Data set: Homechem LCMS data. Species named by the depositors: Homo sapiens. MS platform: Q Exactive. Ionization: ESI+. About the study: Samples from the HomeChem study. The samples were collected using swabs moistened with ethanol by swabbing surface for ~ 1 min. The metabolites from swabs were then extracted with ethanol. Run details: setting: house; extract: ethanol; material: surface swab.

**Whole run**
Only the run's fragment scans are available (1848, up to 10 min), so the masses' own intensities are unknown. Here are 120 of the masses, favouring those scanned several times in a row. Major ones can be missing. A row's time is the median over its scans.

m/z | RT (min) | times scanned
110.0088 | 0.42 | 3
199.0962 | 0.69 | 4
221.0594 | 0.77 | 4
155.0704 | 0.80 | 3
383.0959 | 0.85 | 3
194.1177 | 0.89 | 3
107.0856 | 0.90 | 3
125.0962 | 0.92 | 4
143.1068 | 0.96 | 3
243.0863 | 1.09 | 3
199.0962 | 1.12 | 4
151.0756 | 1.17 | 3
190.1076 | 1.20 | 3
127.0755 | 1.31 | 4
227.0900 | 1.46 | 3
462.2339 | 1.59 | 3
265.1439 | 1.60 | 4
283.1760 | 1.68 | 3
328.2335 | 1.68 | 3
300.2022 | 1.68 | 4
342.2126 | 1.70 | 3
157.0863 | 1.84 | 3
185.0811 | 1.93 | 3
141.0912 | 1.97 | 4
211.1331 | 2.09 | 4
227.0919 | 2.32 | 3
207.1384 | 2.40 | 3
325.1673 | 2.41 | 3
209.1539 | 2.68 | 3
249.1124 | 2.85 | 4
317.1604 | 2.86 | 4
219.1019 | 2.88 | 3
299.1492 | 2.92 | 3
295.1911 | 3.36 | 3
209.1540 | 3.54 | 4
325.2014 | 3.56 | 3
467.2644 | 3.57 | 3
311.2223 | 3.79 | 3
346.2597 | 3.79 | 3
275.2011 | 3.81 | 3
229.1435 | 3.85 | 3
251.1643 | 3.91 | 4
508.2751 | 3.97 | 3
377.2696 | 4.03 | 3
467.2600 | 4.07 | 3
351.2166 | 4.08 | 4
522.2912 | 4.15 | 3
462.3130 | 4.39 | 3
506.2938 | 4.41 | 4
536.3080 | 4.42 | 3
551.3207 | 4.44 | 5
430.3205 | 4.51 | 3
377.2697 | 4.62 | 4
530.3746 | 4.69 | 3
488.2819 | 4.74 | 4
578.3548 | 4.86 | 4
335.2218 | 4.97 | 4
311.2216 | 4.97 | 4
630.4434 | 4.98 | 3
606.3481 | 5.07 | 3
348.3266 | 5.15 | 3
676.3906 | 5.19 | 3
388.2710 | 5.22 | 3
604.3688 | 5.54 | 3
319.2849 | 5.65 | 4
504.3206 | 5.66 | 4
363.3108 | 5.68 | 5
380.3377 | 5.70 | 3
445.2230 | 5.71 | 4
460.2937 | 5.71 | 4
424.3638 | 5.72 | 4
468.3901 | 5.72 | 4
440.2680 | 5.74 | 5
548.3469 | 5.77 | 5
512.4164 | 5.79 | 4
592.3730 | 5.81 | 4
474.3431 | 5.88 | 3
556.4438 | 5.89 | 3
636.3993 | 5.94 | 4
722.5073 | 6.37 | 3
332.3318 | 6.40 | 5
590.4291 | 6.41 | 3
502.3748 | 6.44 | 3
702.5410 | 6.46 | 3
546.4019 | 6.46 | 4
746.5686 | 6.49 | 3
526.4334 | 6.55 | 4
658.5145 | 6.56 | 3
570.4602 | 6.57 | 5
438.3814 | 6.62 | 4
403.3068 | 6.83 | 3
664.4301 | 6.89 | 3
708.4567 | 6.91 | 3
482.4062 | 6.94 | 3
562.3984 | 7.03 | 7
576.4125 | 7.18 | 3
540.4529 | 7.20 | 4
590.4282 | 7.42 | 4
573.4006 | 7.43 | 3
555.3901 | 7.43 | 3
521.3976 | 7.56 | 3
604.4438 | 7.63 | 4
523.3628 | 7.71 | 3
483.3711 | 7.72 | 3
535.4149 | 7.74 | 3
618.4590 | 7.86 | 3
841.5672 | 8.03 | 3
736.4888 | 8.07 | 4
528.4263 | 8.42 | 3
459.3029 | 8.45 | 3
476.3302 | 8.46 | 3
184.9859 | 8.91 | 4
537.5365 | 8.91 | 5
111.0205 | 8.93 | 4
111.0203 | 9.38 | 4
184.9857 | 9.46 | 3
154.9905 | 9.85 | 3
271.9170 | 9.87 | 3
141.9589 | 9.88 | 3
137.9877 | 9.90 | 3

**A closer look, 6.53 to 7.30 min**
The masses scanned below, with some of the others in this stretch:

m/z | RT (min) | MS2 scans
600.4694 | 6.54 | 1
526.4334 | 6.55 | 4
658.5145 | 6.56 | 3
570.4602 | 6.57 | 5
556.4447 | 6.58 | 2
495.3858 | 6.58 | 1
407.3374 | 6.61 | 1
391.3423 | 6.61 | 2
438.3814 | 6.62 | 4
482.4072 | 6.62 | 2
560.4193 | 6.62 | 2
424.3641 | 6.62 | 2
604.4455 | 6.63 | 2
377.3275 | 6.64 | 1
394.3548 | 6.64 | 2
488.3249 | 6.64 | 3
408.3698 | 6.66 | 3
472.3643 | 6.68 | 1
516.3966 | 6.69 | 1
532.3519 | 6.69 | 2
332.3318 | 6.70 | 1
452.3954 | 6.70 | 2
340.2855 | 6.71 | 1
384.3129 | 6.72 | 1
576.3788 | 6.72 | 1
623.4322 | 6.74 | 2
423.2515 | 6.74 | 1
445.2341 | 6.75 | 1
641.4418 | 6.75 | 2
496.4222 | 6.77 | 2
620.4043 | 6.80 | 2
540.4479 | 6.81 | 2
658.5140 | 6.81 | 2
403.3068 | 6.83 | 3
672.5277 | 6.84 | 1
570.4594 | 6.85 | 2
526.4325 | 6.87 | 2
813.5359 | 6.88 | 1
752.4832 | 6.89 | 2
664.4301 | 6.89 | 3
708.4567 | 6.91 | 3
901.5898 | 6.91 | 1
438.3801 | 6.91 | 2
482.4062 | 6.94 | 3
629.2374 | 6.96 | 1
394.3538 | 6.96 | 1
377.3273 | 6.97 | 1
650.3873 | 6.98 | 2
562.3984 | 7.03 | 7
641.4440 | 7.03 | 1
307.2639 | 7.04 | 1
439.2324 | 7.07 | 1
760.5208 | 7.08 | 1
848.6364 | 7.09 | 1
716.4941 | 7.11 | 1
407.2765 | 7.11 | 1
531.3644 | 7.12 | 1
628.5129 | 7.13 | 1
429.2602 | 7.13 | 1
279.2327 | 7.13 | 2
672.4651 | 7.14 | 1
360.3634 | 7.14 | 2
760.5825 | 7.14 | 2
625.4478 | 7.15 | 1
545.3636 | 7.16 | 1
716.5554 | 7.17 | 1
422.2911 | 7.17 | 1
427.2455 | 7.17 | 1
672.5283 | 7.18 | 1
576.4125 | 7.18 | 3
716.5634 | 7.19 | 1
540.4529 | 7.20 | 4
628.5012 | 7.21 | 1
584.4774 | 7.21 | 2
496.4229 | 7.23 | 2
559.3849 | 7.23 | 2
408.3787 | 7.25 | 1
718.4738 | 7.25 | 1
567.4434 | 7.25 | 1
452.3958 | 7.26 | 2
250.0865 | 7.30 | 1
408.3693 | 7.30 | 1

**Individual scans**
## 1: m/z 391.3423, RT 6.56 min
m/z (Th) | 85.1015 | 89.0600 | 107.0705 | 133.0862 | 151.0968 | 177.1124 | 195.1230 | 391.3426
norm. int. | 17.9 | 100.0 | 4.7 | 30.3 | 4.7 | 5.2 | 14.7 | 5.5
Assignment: The ion is C22H47O5+. (p = 1.00) Class: Organooxygen compounds.

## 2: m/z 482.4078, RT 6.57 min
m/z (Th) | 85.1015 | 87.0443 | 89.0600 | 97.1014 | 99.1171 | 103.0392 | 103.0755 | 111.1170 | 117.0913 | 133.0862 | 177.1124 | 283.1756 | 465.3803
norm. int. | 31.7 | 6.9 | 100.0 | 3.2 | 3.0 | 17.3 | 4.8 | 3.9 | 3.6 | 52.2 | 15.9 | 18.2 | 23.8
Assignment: Ion C25H56NO7+, likely [M+NH4]+ of C25H52O7; structure open. (p = 0.98) Class: Organooxygen compounds.

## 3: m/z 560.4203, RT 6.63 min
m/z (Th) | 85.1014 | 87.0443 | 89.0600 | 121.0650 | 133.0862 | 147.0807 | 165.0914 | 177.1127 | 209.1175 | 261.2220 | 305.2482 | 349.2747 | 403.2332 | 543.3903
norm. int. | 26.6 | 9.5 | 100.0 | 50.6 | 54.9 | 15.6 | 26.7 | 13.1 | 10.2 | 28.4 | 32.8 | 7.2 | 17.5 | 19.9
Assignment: Ion C30H58NO8+, likely [M+NH4]+ of C30H54O8; structure open. (p = 0.99)

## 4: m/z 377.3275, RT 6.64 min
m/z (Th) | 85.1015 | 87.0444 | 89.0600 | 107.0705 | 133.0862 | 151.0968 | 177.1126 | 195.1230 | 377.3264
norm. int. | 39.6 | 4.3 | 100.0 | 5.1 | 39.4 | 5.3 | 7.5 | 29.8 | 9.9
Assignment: Ion C21H45O5+, likely [M+H]+ of C21H44O5; structure open. (p = 0.99). Class: Organooxygen compounds.
Candidates for C21H44O5 [M+H]+, with the chance of each: 0.43 2-[2-[2-(2-tridecoxyethoxy)ethoxy]ethoxy]ethanol, CCCCCCCCCCCCCOCCOCCOCCOCCO | 0.05 2-[2-[2-[2-(11-methyldodecoxy)ethoxy]ethoxy]ethoxy]ethanol, CC(C)CCCCCCCCCCOCCOCCOCCOCCO | 0.52 none of these

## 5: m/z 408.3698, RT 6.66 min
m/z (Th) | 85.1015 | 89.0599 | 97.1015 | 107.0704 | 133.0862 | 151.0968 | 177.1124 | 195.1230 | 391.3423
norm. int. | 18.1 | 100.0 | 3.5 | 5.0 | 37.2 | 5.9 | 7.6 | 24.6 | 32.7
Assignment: Losses from the precursor: NH3 to 391.3423. [M+NH4]+ of C22H46O5; a weak lead is 2-[2-[2-(2-tetradecoxyethoxy)ethoxy]ethoxy]ethanol, CCCCCCCCCCCCCCOCCOCCOCCOCCO or something close to it. (p = 0.69) Class: Organooxygen compounds.

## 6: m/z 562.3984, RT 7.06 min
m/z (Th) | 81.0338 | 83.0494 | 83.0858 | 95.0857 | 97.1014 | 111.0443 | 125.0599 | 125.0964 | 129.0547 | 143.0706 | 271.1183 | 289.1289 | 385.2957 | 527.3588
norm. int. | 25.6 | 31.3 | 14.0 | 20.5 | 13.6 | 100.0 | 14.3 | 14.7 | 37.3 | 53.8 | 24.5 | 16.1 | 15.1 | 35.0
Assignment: Ion C29H56NO9+, likely [M+NH4]+ of C29H52O9; structure open. (p = 0.82)

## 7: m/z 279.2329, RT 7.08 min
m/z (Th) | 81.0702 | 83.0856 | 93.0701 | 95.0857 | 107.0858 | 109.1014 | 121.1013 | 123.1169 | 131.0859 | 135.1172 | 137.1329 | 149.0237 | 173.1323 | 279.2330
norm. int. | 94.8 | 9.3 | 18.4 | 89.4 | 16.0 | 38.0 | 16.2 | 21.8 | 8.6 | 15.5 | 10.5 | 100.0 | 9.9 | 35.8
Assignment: The ion is C18H31O2+. (p = 1.00) Class: Fatty Acyls.

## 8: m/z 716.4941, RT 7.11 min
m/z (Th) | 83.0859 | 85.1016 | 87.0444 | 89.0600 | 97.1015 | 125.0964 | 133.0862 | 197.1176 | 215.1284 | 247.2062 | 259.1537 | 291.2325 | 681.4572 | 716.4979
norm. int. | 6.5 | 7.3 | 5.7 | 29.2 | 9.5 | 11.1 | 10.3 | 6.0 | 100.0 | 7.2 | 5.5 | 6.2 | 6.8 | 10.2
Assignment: Best ion formula, uncertain: C38H70NO11+. A better scan would help confirm this. (p = 0.61)

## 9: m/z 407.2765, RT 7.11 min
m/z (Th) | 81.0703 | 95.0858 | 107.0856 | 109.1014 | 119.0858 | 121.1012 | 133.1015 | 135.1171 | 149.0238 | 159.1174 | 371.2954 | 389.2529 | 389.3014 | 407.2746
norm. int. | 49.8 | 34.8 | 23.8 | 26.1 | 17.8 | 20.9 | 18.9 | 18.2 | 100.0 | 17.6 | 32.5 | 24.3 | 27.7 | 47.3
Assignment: Best ion formula, uncertain: C22H40NaO5+. Another ion of the same compound would help confirm this. (p = 0.56)

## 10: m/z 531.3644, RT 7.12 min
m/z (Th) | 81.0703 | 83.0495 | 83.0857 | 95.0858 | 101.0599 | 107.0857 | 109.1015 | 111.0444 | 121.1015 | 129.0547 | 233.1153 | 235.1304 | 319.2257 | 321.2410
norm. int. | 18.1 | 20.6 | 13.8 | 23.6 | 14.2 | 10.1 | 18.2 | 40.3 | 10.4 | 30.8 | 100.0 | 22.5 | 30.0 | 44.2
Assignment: By mass alone: 129.0547 C6H9O3+, 111.0444 C6H7O2+, 109.1015 C8H13+, 95.0858 C7H11+, 83.0495 C5H7O+.

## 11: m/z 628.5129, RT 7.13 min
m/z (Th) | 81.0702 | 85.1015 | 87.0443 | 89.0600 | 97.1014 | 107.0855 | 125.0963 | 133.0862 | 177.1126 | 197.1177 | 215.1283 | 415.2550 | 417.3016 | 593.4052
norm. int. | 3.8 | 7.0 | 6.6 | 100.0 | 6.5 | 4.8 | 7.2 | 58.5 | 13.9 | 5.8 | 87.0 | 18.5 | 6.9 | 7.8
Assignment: By mass alone: 133.0862 C6H13O3+, 125.0963 C8H13O+, 89.0600 C4H9O2+, 87.0443 C4H7O2+, 85.1015 C6H13+.

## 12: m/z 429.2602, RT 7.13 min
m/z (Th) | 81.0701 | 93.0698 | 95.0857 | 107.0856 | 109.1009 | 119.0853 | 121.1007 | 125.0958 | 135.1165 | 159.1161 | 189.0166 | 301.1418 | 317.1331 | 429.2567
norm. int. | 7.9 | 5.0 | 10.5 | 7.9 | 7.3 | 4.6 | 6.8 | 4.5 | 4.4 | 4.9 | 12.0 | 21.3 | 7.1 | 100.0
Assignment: By mass alone: 121.1007 C9H13+, 109.1009 C8H13+, 107.0856 C8H11+, 95.0857 C7H11+, 81.0701 C6H9+.

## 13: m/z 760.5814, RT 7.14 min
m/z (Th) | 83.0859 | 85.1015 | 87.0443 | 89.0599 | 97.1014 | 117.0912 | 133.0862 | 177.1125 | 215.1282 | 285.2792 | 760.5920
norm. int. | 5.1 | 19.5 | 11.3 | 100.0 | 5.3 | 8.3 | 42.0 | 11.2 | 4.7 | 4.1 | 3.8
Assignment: By mass alone: 133.0862 C6H13O3+, 117.0912 C6H13O2+, 89.0599 C4H9O2+, 87.0443 C4H7O2+, 85.1015 C6H13+.

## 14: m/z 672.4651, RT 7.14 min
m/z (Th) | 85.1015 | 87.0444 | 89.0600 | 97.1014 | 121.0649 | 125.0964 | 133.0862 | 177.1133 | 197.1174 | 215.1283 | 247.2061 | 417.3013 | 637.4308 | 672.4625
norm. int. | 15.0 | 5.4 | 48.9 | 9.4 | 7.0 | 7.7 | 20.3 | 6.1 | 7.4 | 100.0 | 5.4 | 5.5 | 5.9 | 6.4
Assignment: By mass alone: 133.0862 C6H13O3+, 125.0964 C8H13O+, 97.1014 C7H13+, 89.0600 C4H9O2+, 85.1015 C6H13+.

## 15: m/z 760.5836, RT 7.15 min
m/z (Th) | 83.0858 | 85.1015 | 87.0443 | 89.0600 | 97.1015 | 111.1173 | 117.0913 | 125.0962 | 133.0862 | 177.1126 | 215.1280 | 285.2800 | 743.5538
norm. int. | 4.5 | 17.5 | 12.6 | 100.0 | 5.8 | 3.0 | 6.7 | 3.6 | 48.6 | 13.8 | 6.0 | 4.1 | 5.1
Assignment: Best ion formula, uncertain: C38H82NO13+. A better scan would help confirm this. (p = 0.67).
Candidates for C38H78O13 [M+NH4]+, with the chance of each: 0.25 CCCCCCCCCCCCCCOCCOCCOCCOCCOCCOCCOCCOCCOCCOCCOCCOCCO | 0.75 none of these

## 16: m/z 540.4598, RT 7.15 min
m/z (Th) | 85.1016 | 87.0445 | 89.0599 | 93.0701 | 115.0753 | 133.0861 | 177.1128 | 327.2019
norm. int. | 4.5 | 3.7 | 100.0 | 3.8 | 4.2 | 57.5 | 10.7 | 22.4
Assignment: By mass alone: 133.0861 C6H13O3+, 89.0599 C4H9O2+.

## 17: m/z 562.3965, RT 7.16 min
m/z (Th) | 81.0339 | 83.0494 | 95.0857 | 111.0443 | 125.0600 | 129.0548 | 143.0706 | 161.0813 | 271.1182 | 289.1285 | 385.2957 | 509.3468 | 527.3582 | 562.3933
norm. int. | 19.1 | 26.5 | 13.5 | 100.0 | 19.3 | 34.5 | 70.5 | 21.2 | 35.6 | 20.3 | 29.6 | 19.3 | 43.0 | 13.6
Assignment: Losses from the precursor: H2O + NH3 to 527.3582. Ion C29H56NO9+, likely [M+NH4]+ of C29H52O9; structure open. (p = 0.82)

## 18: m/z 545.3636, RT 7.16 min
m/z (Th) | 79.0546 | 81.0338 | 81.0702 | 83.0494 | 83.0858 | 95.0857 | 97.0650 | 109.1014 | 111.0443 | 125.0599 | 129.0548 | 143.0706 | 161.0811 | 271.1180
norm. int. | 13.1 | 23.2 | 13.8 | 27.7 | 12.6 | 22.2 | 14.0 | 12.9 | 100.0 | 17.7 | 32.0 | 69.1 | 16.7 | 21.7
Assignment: By mass alone: 143.0706 C7H11O3+, 129.0548 C6H9O3+, 111.0443 C6H7O2+, 83.0494 C5H7O+, 81.0338 C5H5O+.

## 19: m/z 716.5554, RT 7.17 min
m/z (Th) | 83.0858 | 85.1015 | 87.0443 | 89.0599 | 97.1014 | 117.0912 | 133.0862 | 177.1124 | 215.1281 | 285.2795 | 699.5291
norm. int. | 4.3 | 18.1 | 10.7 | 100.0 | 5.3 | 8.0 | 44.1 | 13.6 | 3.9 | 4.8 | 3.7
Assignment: [M+NH4]+ of C36H74O12; a weak lead is CCCCCCCCCCCCCCOCCOCCOCCOCCOCCOCCOCCOCCOCCOCCOCCO or something close to it. (p = 0.69) Class: Organooxygen compounds.

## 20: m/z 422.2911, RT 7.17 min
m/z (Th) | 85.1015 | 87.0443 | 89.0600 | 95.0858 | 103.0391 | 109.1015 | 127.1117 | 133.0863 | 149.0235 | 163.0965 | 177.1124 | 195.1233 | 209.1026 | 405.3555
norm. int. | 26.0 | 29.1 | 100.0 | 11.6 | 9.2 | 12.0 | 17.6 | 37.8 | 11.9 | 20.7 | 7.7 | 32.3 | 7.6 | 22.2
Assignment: Best ion formula, uncertain: C24H40NO5+. (p = 0.84)

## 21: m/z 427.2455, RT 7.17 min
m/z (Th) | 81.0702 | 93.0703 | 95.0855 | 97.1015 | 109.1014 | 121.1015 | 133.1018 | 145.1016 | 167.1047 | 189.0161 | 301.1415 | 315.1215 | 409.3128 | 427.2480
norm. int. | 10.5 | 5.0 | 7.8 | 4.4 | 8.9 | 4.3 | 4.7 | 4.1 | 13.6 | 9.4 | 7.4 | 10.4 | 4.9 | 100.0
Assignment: Best ion formula, uncertain: C24H36NaO5+. (p = 0.75)

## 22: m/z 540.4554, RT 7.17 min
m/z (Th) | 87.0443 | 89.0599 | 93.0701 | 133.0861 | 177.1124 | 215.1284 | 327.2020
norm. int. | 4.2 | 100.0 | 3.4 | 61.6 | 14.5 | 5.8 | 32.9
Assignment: By mass alone: 133.0861 C6H13O3+, 89.0599 C4H9O2+.

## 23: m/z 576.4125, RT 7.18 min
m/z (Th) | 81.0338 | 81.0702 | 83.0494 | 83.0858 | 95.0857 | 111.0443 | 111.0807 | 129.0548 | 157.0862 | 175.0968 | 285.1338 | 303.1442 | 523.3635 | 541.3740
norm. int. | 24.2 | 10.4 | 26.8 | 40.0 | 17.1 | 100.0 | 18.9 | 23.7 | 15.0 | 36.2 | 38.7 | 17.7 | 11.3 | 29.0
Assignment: Losses from the precursor: H2O + NH3 to 541.3740. [M+NH4]+ of C30H54O9; a weak lead is CCCCCCCCCCCCCCCCCC(=O)OC(CO)C1OCC(O)C1OC(=O)CCCCC(=O)O or something close to it. (p = 0.50)

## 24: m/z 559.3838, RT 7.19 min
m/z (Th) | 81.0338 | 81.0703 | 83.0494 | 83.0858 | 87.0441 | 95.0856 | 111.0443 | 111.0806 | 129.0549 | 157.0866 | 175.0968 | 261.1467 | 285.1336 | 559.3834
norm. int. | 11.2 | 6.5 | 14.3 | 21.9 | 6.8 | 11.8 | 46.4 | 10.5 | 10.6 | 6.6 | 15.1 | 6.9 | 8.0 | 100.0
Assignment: Elutes with scan 23, and the two masses fit one molecule, C30H54O9, as [M+NH4]+ there and [M+H]+ here. That would make the ion C30H55O9+.

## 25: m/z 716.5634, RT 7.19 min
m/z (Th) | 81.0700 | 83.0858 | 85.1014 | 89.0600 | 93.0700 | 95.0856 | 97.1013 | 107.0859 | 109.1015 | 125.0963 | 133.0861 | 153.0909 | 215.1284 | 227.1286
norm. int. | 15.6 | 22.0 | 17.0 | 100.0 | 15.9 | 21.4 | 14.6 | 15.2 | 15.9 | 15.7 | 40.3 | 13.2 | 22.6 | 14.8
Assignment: By mass alone: 133.0861 C6H13O3+, 95.0856 C7H11+, 89.0600 C4H9O2+, 85.1014 C6H13+, 83.0858 C6H11+.

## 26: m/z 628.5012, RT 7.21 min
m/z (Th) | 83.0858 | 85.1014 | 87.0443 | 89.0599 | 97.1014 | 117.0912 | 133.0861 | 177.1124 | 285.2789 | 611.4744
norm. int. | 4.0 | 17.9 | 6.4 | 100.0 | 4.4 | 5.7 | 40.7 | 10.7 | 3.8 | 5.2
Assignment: [M+NH4]+ of C32H66O10; a weak lead is CCCCCCCCCCCCCCOCCOCCOCCOCCOCCOCCOCCOCCOCCO or something close to it. (p = 0.52) Class: Organooxygen compounds.

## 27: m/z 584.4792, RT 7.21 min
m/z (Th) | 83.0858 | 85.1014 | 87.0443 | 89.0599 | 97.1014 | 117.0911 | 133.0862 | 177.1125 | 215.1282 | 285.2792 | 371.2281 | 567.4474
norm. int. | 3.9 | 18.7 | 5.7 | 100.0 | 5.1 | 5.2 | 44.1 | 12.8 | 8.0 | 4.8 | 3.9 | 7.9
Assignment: By mass alone: 133.0862 C6H13O3+, 117.0911 C6H13O2+, 89.0599 C4H9O2+, 87.0443 C4H7O2+, 85.1014 C6H13+.

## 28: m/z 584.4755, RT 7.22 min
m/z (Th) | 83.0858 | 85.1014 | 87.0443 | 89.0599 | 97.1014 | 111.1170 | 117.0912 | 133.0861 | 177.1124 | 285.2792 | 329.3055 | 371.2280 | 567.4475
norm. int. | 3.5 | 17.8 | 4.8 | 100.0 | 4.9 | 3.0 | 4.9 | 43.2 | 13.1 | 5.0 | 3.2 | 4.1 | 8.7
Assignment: [M+NH4]+ of C30H62O9; a weak lead is CCCCCCCCCCCCCCOCCOCCOCCOCCOCCOCCOCCOCCO or something close to it. (p = 0.65)

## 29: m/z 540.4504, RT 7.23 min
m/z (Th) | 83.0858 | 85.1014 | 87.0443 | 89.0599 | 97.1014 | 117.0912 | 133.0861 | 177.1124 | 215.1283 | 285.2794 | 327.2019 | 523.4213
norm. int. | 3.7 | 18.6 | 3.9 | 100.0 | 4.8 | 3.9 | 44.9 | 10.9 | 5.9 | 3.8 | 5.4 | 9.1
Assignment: [M+NH4]+ of C28H58O8; a weak lead is CCCCCCCCCCCCCCOCCOCCOCCOCCOCCOCCOCCO or something close to it. (p = 0.52) Class: Organooxygen compounds.

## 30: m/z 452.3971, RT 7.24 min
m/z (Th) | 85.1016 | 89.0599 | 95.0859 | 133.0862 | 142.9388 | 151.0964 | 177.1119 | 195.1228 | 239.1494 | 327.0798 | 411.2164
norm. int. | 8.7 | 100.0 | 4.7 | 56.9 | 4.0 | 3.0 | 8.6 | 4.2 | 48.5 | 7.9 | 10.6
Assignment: Likely CCCCCCCCCCCCCCOCCOCCOCCOCCOCCO or a close isomer (C24H50O6, [M+NH4]+). (p = 0.73) Class: Organooxygen compounds.

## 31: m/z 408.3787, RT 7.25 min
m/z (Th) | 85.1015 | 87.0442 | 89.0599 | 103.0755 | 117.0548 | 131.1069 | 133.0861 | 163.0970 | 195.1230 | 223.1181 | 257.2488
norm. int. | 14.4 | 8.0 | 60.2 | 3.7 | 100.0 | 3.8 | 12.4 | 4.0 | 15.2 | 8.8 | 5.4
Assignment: By mass alone: 133.0861 C6H13O3+, 117.0548 C5H9O3+, 89.0599 C4H9O2+, 87.0442 C4H7O2+, 85.1015 C6H13+.

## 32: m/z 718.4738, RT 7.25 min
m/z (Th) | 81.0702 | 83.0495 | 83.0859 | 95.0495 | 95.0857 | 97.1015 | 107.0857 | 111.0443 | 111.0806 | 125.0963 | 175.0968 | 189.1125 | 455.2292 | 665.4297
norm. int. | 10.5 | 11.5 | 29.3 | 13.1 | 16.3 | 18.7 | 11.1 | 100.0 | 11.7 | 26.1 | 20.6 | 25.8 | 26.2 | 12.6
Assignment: Ion C37H68NO12+, likely [M+NH4]+ of C37H64O12; structure open. (p = 0.77)

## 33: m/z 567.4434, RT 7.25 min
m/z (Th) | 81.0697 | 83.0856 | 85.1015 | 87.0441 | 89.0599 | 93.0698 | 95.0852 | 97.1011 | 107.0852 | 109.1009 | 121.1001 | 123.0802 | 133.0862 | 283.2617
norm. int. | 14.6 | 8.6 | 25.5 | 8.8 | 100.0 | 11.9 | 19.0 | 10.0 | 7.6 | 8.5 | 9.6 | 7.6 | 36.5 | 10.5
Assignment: By mass alone: 133.0862 C6H13O3+, 95.0852 C7H11+, 89.0599 C4H9O2+, 85.1015 C6H13+, 81.0697 C6H9+.

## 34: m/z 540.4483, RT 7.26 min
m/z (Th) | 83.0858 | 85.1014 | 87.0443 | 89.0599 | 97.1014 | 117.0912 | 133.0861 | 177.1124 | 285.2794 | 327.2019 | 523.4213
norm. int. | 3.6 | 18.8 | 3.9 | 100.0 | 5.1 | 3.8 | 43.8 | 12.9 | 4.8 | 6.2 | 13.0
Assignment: Losses from the precursor: NH3 to 523.4213. [M+NH4]+ of C28H58O8; a weak lead is CCCCCCCCCCCCCCOCCOCCOCCOCCOCCOCCOCCO or something close to it. (p = 0.53) Class: Organooxygen compounds.

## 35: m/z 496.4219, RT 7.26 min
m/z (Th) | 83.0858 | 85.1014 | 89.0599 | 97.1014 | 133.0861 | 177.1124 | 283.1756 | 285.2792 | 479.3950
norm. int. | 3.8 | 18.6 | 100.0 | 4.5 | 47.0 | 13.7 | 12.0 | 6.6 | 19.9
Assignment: Losses from the precursor: NH3 to 479.3950. [M+NH4]+ of C26H54O7; a weak lead is 3,6,9,12,15,18-Hexaoxadotriacontan-1-ol, CCCCCCCCCCCCCCOCCOCCOCCOCCOCCOCCO or something close to it. (p = 0.59) Class: Organooxygen compounds.

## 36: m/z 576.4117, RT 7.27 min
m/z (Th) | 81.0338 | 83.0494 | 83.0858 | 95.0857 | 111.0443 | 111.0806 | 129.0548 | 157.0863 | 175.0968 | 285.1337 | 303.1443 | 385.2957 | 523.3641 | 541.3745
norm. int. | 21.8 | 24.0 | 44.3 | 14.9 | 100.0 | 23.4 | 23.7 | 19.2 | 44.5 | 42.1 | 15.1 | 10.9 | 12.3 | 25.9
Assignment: Losses from the precursor: H2O + NH3 to 541.3745. [M+NH4]+ of C30H54O9; a weak lead is CCCCCCCCCCCCCCCCCC(=O)OC(CO)C1OCC(O)C1OC(=O)CCCCC(=O)O or something close to it. (p = 0.50)

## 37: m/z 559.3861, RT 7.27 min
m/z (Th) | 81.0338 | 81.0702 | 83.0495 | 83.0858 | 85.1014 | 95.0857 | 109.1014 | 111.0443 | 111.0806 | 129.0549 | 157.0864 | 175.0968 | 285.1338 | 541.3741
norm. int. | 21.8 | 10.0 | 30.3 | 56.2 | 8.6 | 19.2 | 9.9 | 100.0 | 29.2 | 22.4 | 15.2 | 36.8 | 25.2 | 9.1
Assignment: Appears at about the same time as scan 23, and together they fit one molecule, C30H54O9, as [M+NH4]+ there and [M+H]+ here. So this ion is probably C30H55O9+.

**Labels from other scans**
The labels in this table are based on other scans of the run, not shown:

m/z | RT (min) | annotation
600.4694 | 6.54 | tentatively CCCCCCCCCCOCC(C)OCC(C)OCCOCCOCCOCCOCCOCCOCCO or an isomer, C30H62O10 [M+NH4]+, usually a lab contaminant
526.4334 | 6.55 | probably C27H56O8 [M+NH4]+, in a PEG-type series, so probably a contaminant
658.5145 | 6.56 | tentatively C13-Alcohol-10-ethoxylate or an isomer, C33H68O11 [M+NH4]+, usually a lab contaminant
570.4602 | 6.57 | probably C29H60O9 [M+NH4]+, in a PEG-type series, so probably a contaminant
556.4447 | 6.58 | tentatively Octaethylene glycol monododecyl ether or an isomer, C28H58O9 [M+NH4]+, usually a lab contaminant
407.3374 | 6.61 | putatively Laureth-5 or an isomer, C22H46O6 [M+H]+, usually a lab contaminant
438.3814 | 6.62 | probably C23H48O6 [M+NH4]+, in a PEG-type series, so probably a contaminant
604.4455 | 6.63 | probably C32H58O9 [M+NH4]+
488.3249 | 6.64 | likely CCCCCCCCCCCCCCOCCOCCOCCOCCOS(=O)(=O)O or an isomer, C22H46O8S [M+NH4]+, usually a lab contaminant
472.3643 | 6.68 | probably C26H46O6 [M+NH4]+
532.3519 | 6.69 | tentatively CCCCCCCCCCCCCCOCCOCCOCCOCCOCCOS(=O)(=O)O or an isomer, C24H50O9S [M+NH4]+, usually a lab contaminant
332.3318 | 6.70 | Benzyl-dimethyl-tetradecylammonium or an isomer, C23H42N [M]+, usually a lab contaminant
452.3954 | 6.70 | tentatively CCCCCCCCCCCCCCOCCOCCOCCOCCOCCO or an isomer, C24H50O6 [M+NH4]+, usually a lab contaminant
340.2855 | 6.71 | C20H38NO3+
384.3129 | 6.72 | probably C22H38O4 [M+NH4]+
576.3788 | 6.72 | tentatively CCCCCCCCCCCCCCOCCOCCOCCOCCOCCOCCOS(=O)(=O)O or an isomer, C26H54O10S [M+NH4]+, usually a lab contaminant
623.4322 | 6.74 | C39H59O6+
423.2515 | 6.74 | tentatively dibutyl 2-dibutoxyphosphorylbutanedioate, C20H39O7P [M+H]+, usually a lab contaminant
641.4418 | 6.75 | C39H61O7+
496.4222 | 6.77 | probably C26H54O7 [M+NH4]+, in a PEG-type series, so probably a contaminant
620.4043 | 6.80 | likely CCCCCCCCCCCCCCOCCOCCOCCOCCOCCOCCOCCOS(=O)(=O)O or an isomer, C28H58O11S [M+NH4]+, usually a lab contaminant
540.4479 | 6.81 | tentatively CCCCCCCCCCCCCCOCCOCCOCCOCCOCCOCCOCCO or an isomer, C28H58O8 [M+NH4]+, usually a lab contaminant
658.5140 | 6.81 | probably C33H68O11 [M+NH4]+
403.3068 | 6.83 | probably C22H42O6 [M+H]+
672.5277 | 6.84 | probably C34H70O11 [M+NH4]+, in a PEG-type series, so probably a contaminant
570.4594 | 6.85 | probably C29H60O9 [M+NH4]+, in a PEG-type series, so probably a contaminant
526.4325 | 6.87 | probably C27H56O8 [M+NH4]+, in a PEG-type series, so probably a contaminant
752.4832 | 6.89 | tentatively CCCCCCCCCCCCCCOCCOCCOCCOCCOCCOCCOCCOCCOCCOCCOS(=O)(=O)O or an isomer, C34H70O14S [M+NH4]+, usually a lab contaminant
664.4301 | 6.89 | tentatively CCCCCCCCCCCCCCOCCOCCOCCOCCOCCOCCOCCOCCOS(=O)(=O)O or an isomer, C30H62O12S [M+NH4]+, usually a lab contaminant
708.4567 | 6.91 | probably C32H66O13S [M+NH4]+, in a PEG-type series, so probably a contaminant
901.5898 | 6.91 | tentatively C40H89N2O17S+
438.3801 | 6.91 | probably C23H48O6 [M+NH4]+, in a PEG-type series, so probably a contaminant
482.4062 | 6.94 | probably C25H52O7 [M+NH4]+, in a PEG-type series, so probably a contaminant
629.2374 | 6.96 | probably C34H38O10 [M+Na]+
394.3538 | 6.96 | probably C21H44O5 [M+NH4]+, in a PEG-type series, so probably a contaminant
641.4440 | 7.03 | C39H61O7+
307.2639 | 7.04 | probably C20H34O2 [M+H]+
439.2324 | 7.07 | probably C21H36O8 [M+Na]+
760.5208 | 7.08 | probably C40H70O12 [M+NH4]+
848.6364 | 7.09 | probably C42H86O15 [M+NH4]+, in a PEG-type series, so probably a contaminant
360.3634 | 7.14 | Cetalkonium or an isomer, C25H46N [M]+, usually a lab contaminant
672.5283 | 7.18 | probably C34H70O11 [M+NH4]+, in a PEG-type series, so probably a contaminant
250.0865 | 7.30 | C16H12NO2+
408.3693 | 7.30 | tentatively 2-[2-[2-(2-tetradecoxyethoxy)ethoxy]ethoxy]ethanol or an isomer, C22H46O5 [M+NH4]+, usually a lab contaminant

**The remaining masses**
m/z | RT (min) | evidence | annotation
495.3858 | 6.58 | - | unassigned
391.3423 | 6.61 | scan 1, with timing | probably [M+H]+ of the molecule that gives 408.3698 (C22H46O5), usually a lab contaminant
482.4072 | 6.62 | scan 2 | probably C25H52O7 [M+NH4]+, in a PEG-type series, so probably a contaminant
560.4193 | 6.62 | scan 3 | probably C30H54O8 [M+NH4]+
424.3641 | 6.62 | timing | probably [M+NH4]+ of the molecule that gives 407.3374 (putatively Laureth-5 or an isomer), usually a lab contaminant
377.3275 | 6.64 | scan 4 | probably C21H44O5 [M+H]+
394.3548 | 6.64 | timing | probably [M+NH4]+ of the molecule that gives 377.3275 (C21H44O5)
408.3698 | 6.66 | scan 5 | tentatively 2-[2-[2-(2-tetradecoxyethoxy)ethoxy]ethoxy]ethanol or an isomer, C22H46O5 [M+NH4]+, usually a lab contaminant
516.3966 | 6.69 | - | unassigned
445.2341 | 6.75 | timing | probably [M+Na]+ of the molecule that gives 423.2515 (tentatively dibutyl 2-dibutoxyphosphorylbutanedioate), usually a lab contaminant
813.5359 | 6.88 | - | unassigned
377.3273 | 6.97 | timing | probably [M+H]+ of the molecule that gives 394.3538 (C21H44O5), in a PEG-type series, so probably a contaminant
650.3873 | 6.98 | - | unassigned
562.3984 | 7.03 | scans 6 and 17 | probably C29H52O9 [M+NH4]+
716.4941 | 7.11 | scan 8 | tentatively C38H70NO11+
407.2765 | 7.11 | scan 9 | tentatively C22H40NaO5+
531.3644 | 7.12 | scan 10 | unassigned
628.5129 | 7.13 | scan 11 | unassigned
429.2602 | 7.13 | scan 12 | unassigned
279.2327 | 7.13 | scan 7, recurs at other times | C18H31O2+ (perhaps background, or a peak's tail)
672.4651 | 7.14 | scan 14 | unassigned
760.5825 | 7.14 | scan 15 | tentatively C38H82NO13+, in a PEG-type series, so probably a contaminant
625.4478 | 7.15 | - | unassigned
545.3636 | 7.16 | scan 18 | unassigned
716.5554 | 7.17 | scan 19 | tentatively CCCCCCCCCCCCCCOCCOCCOCCOCCOCCOCCOCCOCCOCCOCCOCCO or an isomer, C36H74O12 [M+NH4]+, usually a lab contaminant
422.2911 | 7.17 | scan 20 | tentatively C24H40NO5+
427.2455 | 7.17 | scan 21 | tentatively C24H36NaO5+
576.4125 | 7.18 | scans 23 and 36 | tentatively CCCCCCCCCCCCCCCCCC(=O)OC(CO)C1OCC(O)C1OC(=O)CCCCC(=O)O or an isomer, C30H54O9 [M+NH4]+
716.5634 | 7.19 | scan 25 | unassigned
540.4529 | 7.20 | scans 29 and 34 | tentatively CCCCCCCCCCCCCCOCCOCCOCCOCCOCCOCCOCCO or an isomer, C28H58O8 [M+NH4]+, usually a lab contaminant
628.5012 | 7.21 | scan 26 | tentatively CCCCCCCCCCCCCCOCCOCCOCCOCCOCCOCCOCCOCCOCCO or an isomer, C32H66O10 [M+NH4]+, usually a lab contaminant
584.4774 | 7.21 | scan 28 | tentatively CCCCCCCCCCCCCCOCCOCCOCCOCCOCCOCCOCCOCCO or an isomer, C30H62O9 [M+NH4]+, usually a lab contaminant
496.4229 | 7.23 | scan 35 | tentatively 3,6,9,12,15,18-Hexaoxadotriacontan-1-ol or an isomer, C26H54O7 [M+NH4]+, usually a lab contaminant
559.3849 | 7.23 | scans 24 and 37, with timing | probably [M+H]+ of the molecule that gives 576.4125 (C30H54O9)
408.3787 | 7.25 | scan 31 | unassigned
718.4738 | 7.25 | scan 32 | probably C37H64O12 [M+NH4]+
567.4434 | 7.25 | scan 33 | unassigned
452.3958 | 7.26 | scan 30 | likely CCCCCCCCCCCCCCOCCOCCOCCOCCOCCO or an isomer, C24H50O6 [M+NH4]+, usually a lab contaminant

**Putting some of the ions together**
- At 6.61 min, 2 masses probably come from one molecule, putatively Laureth-5 or an isomer (C22H46O6), usually a lab contaminant: 407.3374 [M+H]+ and 424.3641 [M+NH4]+.
- At 6.64 min, 2 masses probably come from one molecule, C21H44O5: 377.3275 [M+H]+ and 394.3548 [M+NH4]+.
- At 6.66 min, 2 masses probably come from one molecule, tentatively 2-[2-[2-(2-tetradecoxyethoxy)ethoxy]ethoxy]ethanol or an isomer (C22H46O5), usually a lab contaminant: 408.3698 [M+NH4]+ and 391.3423 [M+H]+.
- At 6.74 min, 2 masses probably come from one molecule, tentatively dibutyl 2-dibutoxyphosphorylbutanedioate (C20H39O7P), usually a lab contaminant: 423.2515 [M+H]+ and 445.2341 [M+Na]+.
- At 6.96 min, 2 masses probably come from one molecule, C21H44O5, in a PEG-type series, so probably a contaminant: 394.3538 [M+NH4]+ and 377.3273 [M+H]+.
- At 7.18 min, 2 masses probably come from one molecule, tentatively CCCCCCCCCCCCCCCCCC(=O)OC(CO)C1OCC(O)C1OC(=O)CCCCC(=O)O or an isomer (C30H54O9): 576.4125 [M+NH4]+ and 559.3849 [M+H]+.